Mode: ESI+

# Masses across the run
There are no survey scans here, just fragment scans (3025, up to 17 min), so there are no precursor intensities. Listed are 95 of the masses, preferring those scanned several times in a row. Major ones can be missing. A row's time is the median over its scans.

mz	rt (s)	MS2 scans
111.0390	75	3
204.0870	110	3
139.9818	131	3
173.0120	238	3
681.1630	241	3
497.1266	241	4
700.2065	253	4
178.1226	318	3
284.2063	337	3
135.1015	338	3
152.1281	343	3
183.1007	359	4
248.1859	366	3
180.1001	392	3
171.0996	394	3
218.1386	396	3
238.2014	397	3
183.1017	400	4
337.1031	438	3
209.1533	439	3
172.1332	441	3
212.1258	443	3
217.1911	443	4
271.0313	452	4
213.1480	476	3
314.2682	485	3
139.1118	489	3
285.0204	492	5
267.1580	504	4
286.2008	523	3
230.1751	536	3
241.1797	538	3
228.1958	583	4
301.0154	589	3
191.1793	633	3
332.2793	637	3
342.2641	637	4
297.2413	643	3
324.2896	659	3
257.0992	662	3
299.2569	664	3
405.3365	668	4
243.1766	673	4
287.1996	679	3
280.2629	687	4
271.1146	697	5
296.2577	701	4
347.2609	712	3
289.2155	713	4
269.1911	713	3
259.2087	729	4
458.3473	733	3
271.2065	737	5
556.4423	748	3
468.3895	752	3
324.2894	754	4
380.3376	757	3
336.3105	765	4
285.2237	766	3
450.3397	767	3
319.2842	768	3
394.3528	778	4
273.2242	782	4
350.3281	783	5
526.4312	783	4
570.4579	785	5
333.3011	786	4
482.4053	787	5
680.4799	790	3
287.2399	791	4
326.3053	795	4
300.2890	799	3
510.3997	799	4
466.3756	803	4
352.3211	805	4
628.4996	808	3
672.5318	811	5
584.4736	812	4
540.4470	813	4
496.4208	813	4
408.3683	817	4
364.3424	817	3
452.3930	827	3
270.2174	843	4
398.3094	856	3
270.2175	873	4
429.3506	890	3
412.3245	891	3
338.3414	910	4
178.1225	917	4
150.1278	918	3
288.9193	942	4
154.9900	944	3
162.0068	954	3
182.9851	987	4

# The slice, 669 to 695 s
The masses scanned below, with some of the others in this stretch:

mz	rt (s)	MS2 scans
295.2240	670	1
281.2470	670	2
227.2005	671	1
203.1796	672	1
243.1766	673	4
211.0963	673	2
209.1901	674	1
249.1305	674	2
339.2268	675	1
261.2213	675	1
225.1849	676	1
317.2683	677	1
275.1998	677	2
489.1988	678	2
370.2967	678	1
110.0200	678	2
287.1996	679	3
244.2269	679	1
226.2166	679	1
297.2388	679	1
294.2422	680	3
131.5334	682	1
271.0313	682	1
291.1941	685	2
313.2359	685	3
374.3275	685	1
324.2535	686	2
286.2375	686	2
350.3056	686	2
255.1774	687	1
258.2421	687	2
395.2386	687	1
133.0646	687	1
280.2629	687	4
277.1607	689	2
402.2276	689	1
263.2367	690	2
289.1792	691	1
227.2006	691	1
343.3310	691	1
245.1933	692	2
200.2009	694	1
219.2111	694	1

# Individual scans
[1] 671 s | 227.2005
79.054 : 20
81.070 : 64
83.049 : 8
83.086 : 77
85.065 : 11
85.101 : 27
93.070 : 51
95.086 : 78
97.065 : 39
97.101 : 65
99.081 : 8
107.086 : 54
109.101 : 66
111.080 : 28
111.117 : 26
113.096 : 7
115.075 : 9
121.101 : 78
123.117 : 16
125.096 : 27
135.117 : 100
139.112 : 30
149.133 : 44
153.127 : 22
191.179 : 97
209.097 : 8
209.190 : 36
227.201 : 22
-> Likely formula C14H26O2 ([M+H]+, ion C14H27O2+). Estimated probability 0.95.
Peak assignments:
  m/z 227.201 C14H27O2+ (precursor)
  m/z 209.190 C14H25O+ loss of H2O
  m/z 191.179 C14H23+ loss of 2 H2O
  m/z 153.127 C10H17O+ loss of C4H10O
  m/z 149.133 C11H17+
  m/z 139.112 C9H15O+ loss of C5H12O
  m/z 125.096 C8H13O+
  m/z 123.117 C9H15+
  m/z 121.101 C9H13+
  m/z 115.075 C6H11O2+
  m/z 113.096 C7H13O+
  m/z 111.117 C8H15+
  m/z 111.080 C7H11O+
  m/z 109.101 C8H13+
  m/z 107.086 C8H11+
  m/z 99.081 C6H11O+
  m/z 97.101 C7H13+
  m/z 97.065 C6H9O+
  m/z 95.086 C7H11+
  m/z 93.070 C7H9+
  m/z 85.101 C6H13+
  m/z 85.065 C5H9O+
  m/z 83.086 C6H11+
  m/z 83.049 C5H7O+
  m/z 81.070 C6H9+
  m/z 79.054 C6H7+
Structure candidates, most likely first:
  0.25 delta-Tetradecalactone, CCCCCCCCCC1CCCC(=O)O1 as [M+H]+
  0.07 gamma-Tetradecalactone, CCCCCCCCCCC1CCC(=O)O1 as [M+H]+
  0.06 hydroxytetradecanoate, CCCCCCCCCCCC(O)CC(=O)O as [M+H-H2O]+
  0.62 none of these

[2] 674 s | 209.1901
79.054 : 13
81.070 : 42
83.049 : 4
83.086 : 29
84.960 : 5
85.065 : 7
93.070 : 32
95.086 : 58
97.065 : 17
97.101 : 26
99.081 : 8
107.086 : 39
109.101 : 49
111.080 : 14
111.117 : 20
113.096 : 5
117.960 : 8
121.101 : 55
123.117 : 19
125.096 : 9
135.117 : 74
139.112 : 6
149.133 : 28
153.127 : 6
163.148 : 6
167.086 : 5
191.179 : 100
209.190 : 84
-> Comes out with scan 1, and the two masses fit one molecule, C14H26O2, as [M+H]+ there and [M+H-H2O]+ here. So this ion is probably C14H25O+.
Peak assignments:
  m/z 209.190 C14H25O+ (precursor)
  m/z 191.179 C14H23+ loss of H2O
  m/z 163.148 C12H19+ loss of C2H6O
  m/z 153.127 C10H17O+ loss of C4H8
  m/z 149.133 C11H17+ loss of C3H8O
  m/z 139.112 C9H15O+ loss of C5H10
  m/z 135.117 C10H15+ loss of C4H10O
  m/z 125.096 C8H13O+ loss of C6H12
  m/z 123.117 C9H15+ loss of C5H10O
  m/z 121.101 C9H13+ loss of C5H12O
  m/z 113.096 C7H13O+ loss of C7H12
  m/z 111.117 C8H15+ loss of C6H10O
  m/z 111.080 C7H11O+ loss of C7H14
  m/z 109.101 C8H13+
  m/z 107.086 C8H11+
  m/z 99.081 C6H11O+
  m/z 97.101 C7H13+
  m/z 97.065 C6H9O+
  m/z 95.086 C7H11+
  m/z 93.070 C7H9+
  m/z 85.065 C5H9O+
  m/z 83.086 C6H11+
  m/z 83.049 C5H7O+
  m/z 81.070 C6H9+
  m/z 79.054 C6H7+

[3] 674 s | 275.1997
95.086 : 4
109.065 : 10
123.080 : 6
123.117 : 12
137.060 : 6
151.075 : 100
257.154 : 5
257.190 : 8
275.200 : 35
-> Composition C18H27O2+; not identified further. Estimated probability 0.99.
Peak assignments:
  m/z 275.200 C18H27O2+ (precursor)
  m/z 257.190 C18H25O+ loss of H2O
  m/z 151.075 C9H11O2+
  m/z 137.060 C8H9O2+
  m/z 123.117 C9H15+
  m/z 123.080 C8H11O+
  m/z 109.065 C7H9O+
  m/z 95.086 C7H11+

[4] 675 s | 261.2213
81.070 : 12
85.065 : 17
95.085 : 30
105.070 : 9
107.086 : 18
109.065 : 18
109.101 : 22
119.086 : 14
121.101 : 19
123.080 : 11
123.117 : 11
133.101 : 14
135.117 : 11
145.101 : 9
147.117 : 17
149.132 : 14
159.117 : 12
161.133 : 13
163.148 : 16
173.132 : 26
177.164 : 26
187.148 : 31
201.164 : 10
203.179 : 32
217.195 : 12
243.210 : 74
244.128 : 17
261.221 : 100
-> Composition C18H29O+; not identified further. Estimated probability 1.00.
Peak assignments:
  m/z 261.221 C18H29O+ (precursor)
  m/z 243.210 C18H27+ loss of H2O
  m/z 217.195 C16H25+ loss of C2H4O
  m/z 203.179 C15H23+ loss of C3H6O
  m/z 201.164 C15H21+ loss of C3H8O
  m/z 187.148 C14H19+ loss of C4H10O
  m/z 177.164 C13H21+ loss of C5H8O
  m/z 173.132 C13H17+ loss of C5H12O
  m/z 163.148 C12H19+ loss of C6H10O
  m/z 161.133 C12H17+
  m/z 159.117 C12H15+
  m/z 149.132 C11H17+
  m/z 147.117 C11H15+
  m/z 145.101 C11H13+
  m/z 135.117 C10H15+
  m/z 133.101 C10H13+
  m/z 123.117 C9H15+
  m/z 123.080 C8H11O+
  m/z 121.101 C9H13+
  m/z 119.086 C9H11+
  m/z 109.101 C8H13+
  m/z 109.065 C7H9O+
  m/z 107.086 C8H11+
  m/z 105.070 C8H9+
  m/z 95.085 C7H11+
  m/z 85.065 C5H9O+
  m/z 81.070 C6H9+

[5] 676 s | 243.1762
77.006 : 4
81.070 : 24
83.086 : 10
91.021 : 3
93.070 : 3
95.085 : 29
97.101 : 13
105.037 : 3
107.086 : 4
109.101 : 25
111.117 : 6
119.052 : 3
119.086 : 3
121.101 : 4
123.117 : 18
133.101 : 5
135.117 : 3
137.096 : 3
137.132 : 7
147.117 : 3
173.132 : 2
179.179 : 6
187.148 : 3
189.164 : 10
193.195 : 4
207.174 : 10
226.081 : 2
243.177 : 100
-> Likely formula C14H26OS ([M+H]+, ion C14H27OS+). Estimated probability 0.76.
Peak assignments:
  m/z 243.177 C14H27OS+ (precursor)
  m/z 207.174 C14H23O+
  m/z 193.195 C14H25+ loss of H2OS
  m/z 189.164 C14H21+
  m/z 179.179 C13H23+ loss of CH4OS
  m/z 147.117 C11H15+
  m/z 137.132 C10H17+
  m/z 137.096 C9H13O+
  m/z 135.117 C10H15+
  m/z 133.101 C10H13+
  m/z 123.117 C9H15+
  m/z 121.101 C9H13+
  m/z 119.086 C9H11+
  m/z 119.052 C5H11OS+
  m/z 111.117 C8H15+
  m/z 109.101 C8H13+
  m/z 107.086 C8H11+
  m/z 105.037 C4H9OS+
  m/z 97.101 C7H13+
  m/z 95.085 C7H11+
  m/z 93.070 C7H9+
  m/z 91.021 C3H7OS+
  m/z 83.086 C6H11+
  m/z 81.070 C6H9+
  m/z 77.006 C2H5OS+

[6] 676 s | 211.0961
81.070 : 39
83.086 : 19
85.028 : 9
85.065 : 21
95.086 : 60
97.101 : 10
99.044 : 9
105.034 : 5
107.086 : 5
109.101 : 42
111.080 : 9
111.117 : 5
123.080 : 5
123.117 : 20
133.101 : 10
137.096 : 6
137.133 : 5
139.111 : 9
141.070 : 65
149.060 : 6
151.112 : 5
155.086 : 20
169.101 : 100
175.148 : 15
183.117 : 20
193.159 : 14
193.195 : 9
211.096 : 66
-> Tentative composition C11H15O4+. This spectrum alone may not be enough to confirm it.

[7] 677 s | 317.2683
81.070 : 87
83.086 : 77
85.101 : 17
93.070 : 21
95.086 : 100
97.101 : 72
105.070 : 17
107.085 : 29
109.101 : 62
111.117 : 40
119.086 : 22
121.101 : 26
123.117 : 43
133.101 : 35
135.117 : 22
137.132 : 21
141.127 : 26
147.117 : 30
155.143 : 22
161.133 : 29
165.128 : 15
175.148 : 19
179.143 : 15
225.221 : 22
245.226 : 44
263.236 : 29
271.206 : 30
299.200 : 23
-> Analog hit: 8-hydroxy-8-(3-octyloxiran-2-yl)octanoic acid | CCCCCCCCC1OC1C(O)CCCCCCC(=O)O | [M+H]+ | delta +2.0157 | +H2. Likely C18H36O4, observed as [M+H]+. The formula is firmer than the structure.
Peak assignments:
  m/z 263.236 C18H31O+ loss of 3 H2O
  m/z 245.226 C18H29+
  m/z 165.128 C11H17O+
  m/z 161.133 C12H17+
  m/z 155.143 C10H19O+
  m/z 147.117 C11H15+
  m/z 141.127 C9H17O+
  m/z 137.132 C10H17+
  m/z 135.117 C10H15+
  m/z 133.101 C10H13+
  m/z 123.117 C9H15+
  m/z 121.101 C9H13+
  m/z 119.086 C9H11+
  m/z 111.117 C8H15+
  m/z 109.101 C8H13+
  m/z 107.085 C8H11+
  m/z 105.070 C8H9+
  m/z 97.101 C7H13+
  m/z 95.086 C7H11+
  m/z 93.070 C7H9+
  m/z 85.101 C6H13+
  m/z 83.086 C6H11+
  m/z 81.070 C6H9+

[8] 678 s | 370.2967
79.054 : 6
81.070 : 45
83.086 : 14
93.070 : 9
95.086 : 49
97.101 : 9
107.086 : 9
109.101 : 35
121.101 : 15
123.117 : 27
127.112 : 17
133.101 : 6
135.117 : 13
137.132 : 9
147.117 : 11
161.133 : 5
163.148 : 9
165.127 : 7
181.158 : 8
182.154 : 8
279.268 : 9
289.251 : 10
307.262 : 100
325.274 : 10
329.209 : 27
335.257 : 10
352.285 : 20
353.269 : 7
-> Tentative composition C21H40NO4+. Estimated probability 0.63.
Peak assignments:
  m/z 353.269 C21H37O4+ loss of NH3
  m/z 352.285 C21H38NO3+ loss of H2O
  m/z 335.257 C21H35O3+ loss of H2O + NH3
  m/z 325.274 C20H37O3+ loss of CH3NO
  m/z 307.262 C20H35O2+ loss of CH5NO2
  m/z 289.251 C20H33O+
  m/z 279.268 C19H35O+ loss of C2H5NO3
  m/z 182.154 C11H20NO+
  m/z 181.158 C12H21O+
  m/z 165.127 C11H17O+
  m/z 163.148 C12H19+
  m/z 161.133 C12H17+
  m/z 147.117 C11H15+
  m/z 137.132 C10H17+
  m/z 135.117 C10H15+
  m/z 133.101 C10H13+
  m/z 127.112 C8H15O+
  m/z 123.117 C9H15+
  m/z 121.101 C9H13+
  m/z 109.101 C8H13+
  m/z 107.086 C8H11+
  m/z 97.101 C7H13+
  m/z 95.086 C7H11+
  m/z 93.070 C7H9+
  m/z 83.086 C6H11+
  m/z 81.070 C6H9+
  m/z 79.054 C6H7+

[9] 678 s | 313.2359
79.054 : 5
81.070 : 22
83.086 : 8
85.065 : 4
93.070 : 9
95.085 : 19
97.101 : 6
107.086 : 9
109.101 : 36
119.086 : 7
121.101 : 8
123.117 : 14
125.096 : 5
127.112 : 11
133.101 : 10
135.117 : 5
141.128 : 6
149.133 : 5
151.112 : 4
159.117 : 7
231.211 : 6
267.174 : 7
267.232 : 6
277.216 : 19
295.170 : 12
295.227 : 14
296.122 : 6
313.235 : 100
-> Likely formula C18H32O4 ([M+H]+, ion C18H33O4+). Estimated probability 0.72.
Peak assignments:
  m/z 313.235 C18H33O4+ (precursor)
  m/z 295.227 C18H31O3+ loss of H2O
  m/z 277.216 C18H29O2+ loss of 2 H2O
  m/z 267.232 C17H31O2+ loss of CH2O2
  m/z 231.211 C17H27+
  m/z 159.117 C12H15+
  m/z 151.112 C10H15O+
  m/z 149.133 C11H17+
  m/z 141.128 C9H17O+
  m/z 135.117 C10H15+
  m/z 133.101 C10H13+
  m/z 127.112 C8H15O+
  m/z 125.096 C8H13O+
  m/z 123.117 C9H15+
  m/z 121.101 C9H13+
  m/z 119.086 C9H11+
  m/z 109.101 C8H13+
  m/z 107.086 C8H11+
  m/z 97.101 C7H13+
  m/z 95.085 C7H11+
  m/z 93.070 C7H9+
  m/z 85.065 C5H9O+
  m/z 83.086 C6H11+
  m/z 81.070 C6H9+
  m/z 79.054 C6H7+

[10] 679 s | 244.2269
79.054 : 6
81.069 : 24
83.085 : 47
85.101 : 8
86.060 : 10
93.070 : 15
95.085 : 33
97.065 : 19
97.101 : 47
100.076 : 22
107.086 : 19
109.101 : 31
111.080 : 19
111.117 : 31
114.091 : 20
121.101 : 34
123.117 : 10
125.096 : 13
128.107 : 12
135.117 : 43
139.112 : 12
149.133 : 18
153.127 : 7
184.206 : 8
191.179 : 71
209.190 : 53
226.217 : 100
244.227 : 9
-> Composition C14H30NO2+; not identified further. Estimated probability 1.00.
Peak assignments:
  m/z 244.227 C14H30NO2+ (precursor)
  m/z 226.217 C14H28NO+ loss of H2O
  m/z 209.190 C14H25O+ loss of H2O + NH3
  m/z 191.179 C14H23+ loss of 2 H2O + NH3
  m/z 184.206 C12H26N+ loss of C2H4O2
  m/z 149.133 C11H17+
  m/z 128.107 C7H14NO+
  m/z 125.096 C8H13O+
  m/z 123.117 C9H15+
  m/z 121.101 C9H13+
  m/z 114.091 C6H12NO+
  m/z 111.117 C8H15+
  m/z 111.080 C7H11O+
  m/z 109.101 C8H13+
  m/z 107.086 C8H11+
  m/z 100.076 C5H10NO+
  m/z 97.101 C7H13+
  m/z 97.065 C6H9O+
  m/z 95.085 C7H11+
  m/z 93.070 C7H9+
  m/z 86.060 C4H8NO+
  m/z 85.101 C6H13+
  m/z 83.085 C6H11+
  m/z 81.069 C6H9+
  m/z 79.054 C6H7+

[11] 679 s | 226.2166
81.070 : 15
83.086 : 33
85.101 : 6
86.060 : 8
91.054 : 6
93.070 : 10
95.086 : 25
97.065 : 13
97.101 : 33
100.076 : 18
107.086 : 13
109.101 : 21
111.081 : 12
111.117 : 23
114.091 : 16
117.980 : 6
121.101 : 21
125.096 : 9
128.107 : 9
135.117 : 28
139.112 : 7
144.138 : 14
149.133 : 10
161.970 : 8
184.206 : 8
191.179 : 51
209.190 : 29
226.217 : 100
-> Tentative composition C14H28NO+. Estimated probability 0.85.
Peak assignments:
  m/z 226.217 C14H28NO+ (precursor)
  m/z 209.190 C14H25O+ loss of NH3
  m/z 191.179 C14H23+ loss of H2O + NH3
  m/z 184.206 C12H26N+ loss of C2H2O
  m/z 149.133 C11H17+
  m/z 144.138 C8H18NO+ loss of C6H10
  m/z 139.112 C9H15O+ loss of C5H13N
  m/z 128.107 C7H14NO+ loss of C7H14
  m/z 125.096 C8H13O+
  m/z 121.101 C9H13+
  m/z 114.091 C6H12NO+
  m/z 111.117 C8H15+
  m/z 111.081 C7H11O+
  m/z 109.101 C8H13+
  m/z 107.086 C8H11+
  m/z 100.076 C5H10NO+
  m/z 97.101 C7H13+
  m/z 97.065 C6H9O+
  m/z 95.086 C7H11+
  m/z 93.070 C7H9+
  m/z 91.054 C7H7+
  m/z 86.060 C4H8NO+
  m/z 85.101 C6H13+
  m/z 83.086 C6H11+
  m/z 81.070 C6H9+

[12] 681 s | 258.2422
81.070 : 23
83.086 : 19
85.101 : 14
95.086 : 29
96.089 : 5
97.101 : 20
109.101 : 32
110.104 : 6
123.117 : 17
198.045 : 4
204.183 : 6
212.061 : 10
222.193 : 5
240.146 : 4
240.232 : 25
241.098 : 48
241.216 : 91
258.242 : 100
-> [M+H]+ of C15H31NO2; a weak lead is NAE 13:0, CCCCCCCCCCCCC(=O)NCCO or something close to it. Estimated probability 0.51.
Peak assignments:
  m/z 258.242 C15H32NO2+ (precursor)
  m/z 241.216 C15H29O2+ loss of NH3
  m/z 240.232 C15H30NO+ loss of H2O
  m/z 123.117 C9H15+
  m/z 109.101 C8H13+
  m/z 97.101 C7H13+
  m/z 95.086 C7H11+
  m/z 85.101 C6H13+
  m/z 83.086 C6H11+
  m/z 81.070 C6H9+
Structure candidates for C15H31NO2 [M+H]+, most likely first:
  0.40 NAE 13:0, CCCCCCCCCCCCC(=O)NCCO
  0.14 2-aminoethyl tridecanoate, CCCCCCCCCCCCC(=O)OCCN
  0.46 none of these

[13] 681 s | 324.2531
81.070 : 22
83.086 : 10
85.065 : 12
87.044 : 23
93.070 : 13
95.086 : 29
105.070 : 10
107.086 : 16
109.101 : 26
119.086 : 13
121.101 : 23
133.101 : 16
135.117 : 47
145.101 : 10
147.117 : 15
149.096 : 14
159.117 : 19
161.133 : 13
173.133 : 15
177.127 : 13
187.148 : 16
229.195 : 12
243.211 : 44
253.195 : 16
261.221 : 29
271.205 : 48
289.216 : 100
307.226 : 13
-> Likely formula C19H30O3 ([M+NH4]+, ion C19H34NO3+). Estimated probability 0.98.
Peak assignments:
  m/z 307.226 C19H31O3+ loss of NH3
  m/z 289.216 C19H29O2+ loss of H2O + NH3
  m/z 271.205 C19H27O+ loss of 2 H2O + NH3
  m/z 261.221 C18H29O+ loss of CH5NO2
  m/z 253.195 C19H25+
  m/z 243.211 C18H27+
  m/z 229.195 C17H25+
  m/z 177.127 C12H17O+
  m/z 173.133 C13H17+
  m/z 161.133 C12H17+
  m/z 159.117 C12H15+
  m/z 149.096 C10H13O+
  m/z 147.117 C11H15+
  m/z 145.101 C11H13+
  m/z 135.117 C10H15+
  m/z 133.101 C10H13+
  m/z 121.101 C9H13+
  m/z 119.086 C9H11+
  m/z 109.101 C8H13+
  m/z 107.086 C8H11+
  m/z 105.070 C8H9+
  m/z 95.086 C7H11+
  m/z 93.070 C7H9+
  m/z 87.044 C4H7O2+
  m/z 85.065 C5H9O+
  m/z 83.086 C6H11+
  m/z 81.070 C6H9+

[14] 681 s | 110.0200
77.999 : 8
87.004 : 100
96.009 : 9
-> Likely inorganic or metal-containing ion. A better scan would help confirm this. Estimated probability 0.90.

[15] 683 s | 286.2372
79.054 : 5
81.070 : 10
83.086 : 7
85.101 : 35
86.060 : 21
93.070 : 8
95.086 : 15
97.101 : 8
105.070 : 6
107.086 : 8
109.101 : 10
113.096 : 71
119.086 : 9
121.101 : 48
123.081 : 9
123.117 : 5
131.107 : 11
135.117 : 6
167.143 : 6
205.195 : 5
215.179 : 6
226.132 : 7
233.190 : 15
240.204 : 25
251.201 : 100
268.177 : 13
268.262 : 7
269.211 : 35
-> Composition C16H32NO3+; not identified further. Estimated probability 1.00.
Peak assignments:
  m/z 269.211 C16H29O3+ loss of NH3
  m/z 251.201 C16H27O2+ loss of H2O + NH3
  m/z 233.190 C16H25O+ loss of 2 H2O + NH3
  m/z 215.179 C16H23+
  m/z 205.195 C15H25+
  m/z 167.143 C11H19O+
  m/z 135.117 C10H15+
  m/z 131.107 C7H15O2+
  m/z 123.117 C9H15+
  m/z 123.081 C8H11O+
  m/z 121.101 C9H13+
  m/z 119.086 C9H11+
  m/z 113.096 C7H13O+
  m/z 109.101 C8H13+
  m/z 107.086 C8H11+
  m/z 105.070 C8H9+
  m/z 97.101 C7H13+
  m/z 95.086 C7H11+
  m/z 93.070 C7H9+
  m/z 85.101 C6H13+
  m/z 83.086 C6H11+
  m/z 81.070 C6H9+
  m/z 79.054 C6H7+

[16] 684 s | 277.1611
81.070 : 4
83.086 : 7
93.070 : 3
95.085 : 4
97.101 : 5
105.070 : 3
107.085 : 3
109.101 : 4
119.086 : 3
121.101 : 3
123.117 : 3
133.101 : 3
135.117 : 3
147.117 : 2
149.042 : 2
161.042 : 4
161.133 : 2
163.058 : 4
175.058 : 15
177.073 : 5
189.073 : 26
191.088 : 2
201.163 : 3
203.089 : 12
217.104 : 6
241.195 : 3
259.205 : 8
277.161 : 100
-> Tentative composition C17H25OS+. A better scan would help confirm this. Estimated probability 0.87.
Peak assignments:
  m/z 277.161 C17H25OS+ (precursor)
  m/z 217.104 C14H17S+ loss of C3H8O
  m/z 203.089 C13H15S+ loss of C4H10O
  m/z 201.163 C15H21+ loss of C2H4OS
  m/z 191.088 C12H15S+ loss of C5H10O
  m/z 189.073 C12H13S+ loss of C5H12O
  m/z 177.073 C11H13S+
  m/z 175.058 C11H11S+
  m/z 163.058 C10H11S+
  m/z 161.133 C12H17+
  m/z 161.042 C10H9S+
  m/z 149.042 C9H9S+
  m/z 147.117 C11H15+
  m/z 135.117 C10H15+
  m/z 133.101 C10H13+
  m/z 123.117 C9H15+
  m/z 121.101 C9H13+
  m/z 119.086 C9H11+
  m/z 109.101 C8H13+
  m/z 107.085 C8H11+
  m/z 105.070 C8H9+
  m/z 97.101 C7H13+
  m/z 95.085 C7H11+
  m/z 93.070 C7H9+
  m/z 83.086 C6H11+
  m/z 81.070 C6H9+

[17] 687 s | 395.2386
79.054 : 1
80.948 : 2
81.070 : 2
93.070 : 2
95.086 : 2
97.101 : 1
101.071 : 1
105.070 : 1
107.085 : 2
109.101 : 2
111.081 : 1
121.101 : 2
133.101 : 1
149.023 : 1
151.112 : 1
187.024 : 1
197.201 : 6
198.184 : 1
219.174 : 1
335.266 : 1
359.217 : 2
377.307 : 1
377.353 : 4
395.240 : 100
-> Precursor loses 2 H2O to 359.217. By mass alone: 133.101 C10H13+, 121.101 C9H13+, 111.081 C7H11O+, 109.101 C8H13+, 107.085 C8H11+, 105.070 C8H9+, 101.071 C4H9N2O+, 97.101 C7H13+, 95.086 C7H11+, 93.070 C7H9+, 81.070 C6H9+, 79.054 C6H7+.

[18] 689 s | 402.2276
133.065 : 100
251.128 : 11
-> Formula candidates: C23H32NO5+ 0.78. The first would be C23H31NO5 as [M+H]+. If C23H32NO5+: fragment formulas: 251.128 C14H19O4+, 133.065 C9H9O+.

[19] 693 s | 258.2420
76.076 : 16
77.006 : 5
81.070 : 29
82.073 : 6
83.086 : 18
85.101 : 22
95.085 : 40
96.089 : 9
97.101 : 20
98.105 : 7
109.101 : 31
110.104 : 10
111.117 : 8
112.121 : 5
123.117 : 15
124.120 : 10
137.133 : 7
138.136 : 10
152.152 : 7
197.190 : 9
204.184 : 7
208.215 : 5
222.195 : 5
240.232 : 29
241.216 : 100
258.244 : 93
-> [M+H]+ of C15H31NO2; a weak lead is NAE 13:0, CCCCCCCCCCCCC(=O)NCCO or something close to it. Estimated probability 0.51.
Peak assignments:
  m/z 258.244 C15H32NO2+ (precursor)
  m/z 241.216 C15H29O2+ loss of NH3
  m/z 240.232 C15H30NO+ loss of H2O
  m/z 197.190 C13H25O+ loss of C2H7NO
  m/z 137.133 C10H17+
  m/z 123.117 C9H15+
  m/z 111.117 C8H15+
  m/z 109.101 C8H13+
  m/z 97.101 C7H13+
  m/z 95.085 C7H11+
  m/z 85.101 C6H13+
  m/z 83.086 C6H11+
  m/z 81.070 C6H9+
  m/z 76.076 C3H10NO+
Structure candidates for C15H31NO2 [M+H]+, most likely first:
  0.40 NAE 13:0, CCCCCCCCCCCCC(=O)NCCO
  0.14 2-aminoethyl tridecanoate, CCCCCCCCCCCCC(=O)OCCN
  0.46 none of these

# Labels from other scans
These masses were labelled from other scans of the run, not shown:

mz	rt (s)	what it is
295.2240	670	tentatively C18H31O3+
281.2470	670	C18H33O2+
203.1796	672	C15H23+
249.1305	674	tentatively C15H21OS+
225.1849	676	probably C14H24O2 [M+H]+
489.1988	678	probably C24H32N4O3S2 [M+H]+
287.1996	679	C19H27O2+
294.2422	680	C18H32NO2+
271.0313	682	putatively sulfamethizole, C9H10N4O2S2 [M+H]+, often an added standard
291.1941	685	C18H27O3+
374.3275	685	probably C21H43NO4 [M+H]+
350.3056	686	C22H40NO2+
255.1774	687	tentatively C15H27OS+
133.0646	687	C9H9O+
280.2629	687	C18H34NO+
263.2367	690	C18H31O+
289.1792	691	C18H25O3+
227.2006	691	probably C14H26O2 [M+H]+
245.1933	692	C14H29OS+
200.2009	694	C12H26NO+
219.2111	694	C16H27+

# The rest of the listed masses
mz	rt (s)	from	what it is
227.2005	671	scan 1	probably C14H26O2 [M+H]+
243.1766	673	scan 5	probably C14H26OS [M+H]+
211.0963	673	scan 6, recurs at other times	tentatively C11H15O4+ (perhaps background, or a peak's tail)
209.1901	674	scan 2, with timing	probably [M+H-H2O]+ of the molecule that gives 227.2005 (C14H26O2)
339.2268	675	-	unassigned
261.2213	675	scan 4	C18H29O+
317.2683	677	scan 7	probably C18H36O4 [M+H]+
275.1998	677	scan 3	C18H27O2+
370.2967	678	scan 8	tentatively C21H40NO4+
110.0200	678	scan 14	probably an inorganic or metal-containing ion
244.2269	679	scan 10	C14H30NO2+
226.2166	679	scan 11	tentatively C14H28NO+
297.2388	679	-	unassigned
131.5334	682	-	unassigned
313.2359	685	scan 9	probably C18H32O4 [M+H]+
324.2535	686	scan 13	probably C19H30O3 [M+NH4]+
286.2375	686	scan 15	C16H32NO3+
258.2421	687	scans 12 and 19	tentatively NAE 13:0 or an isomer, C15H31NO2 [M+H]+
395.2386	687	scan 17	unassigned
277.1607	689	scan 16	tentatively C17H25OS+
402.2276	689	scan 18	unassigned
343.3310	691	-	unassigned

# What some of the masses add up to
- At 671 s, 2 masses probably come from one molecule, C14H26O2: 227.2005 [M+H]+ and 209.1901 [M+H-H2O]+.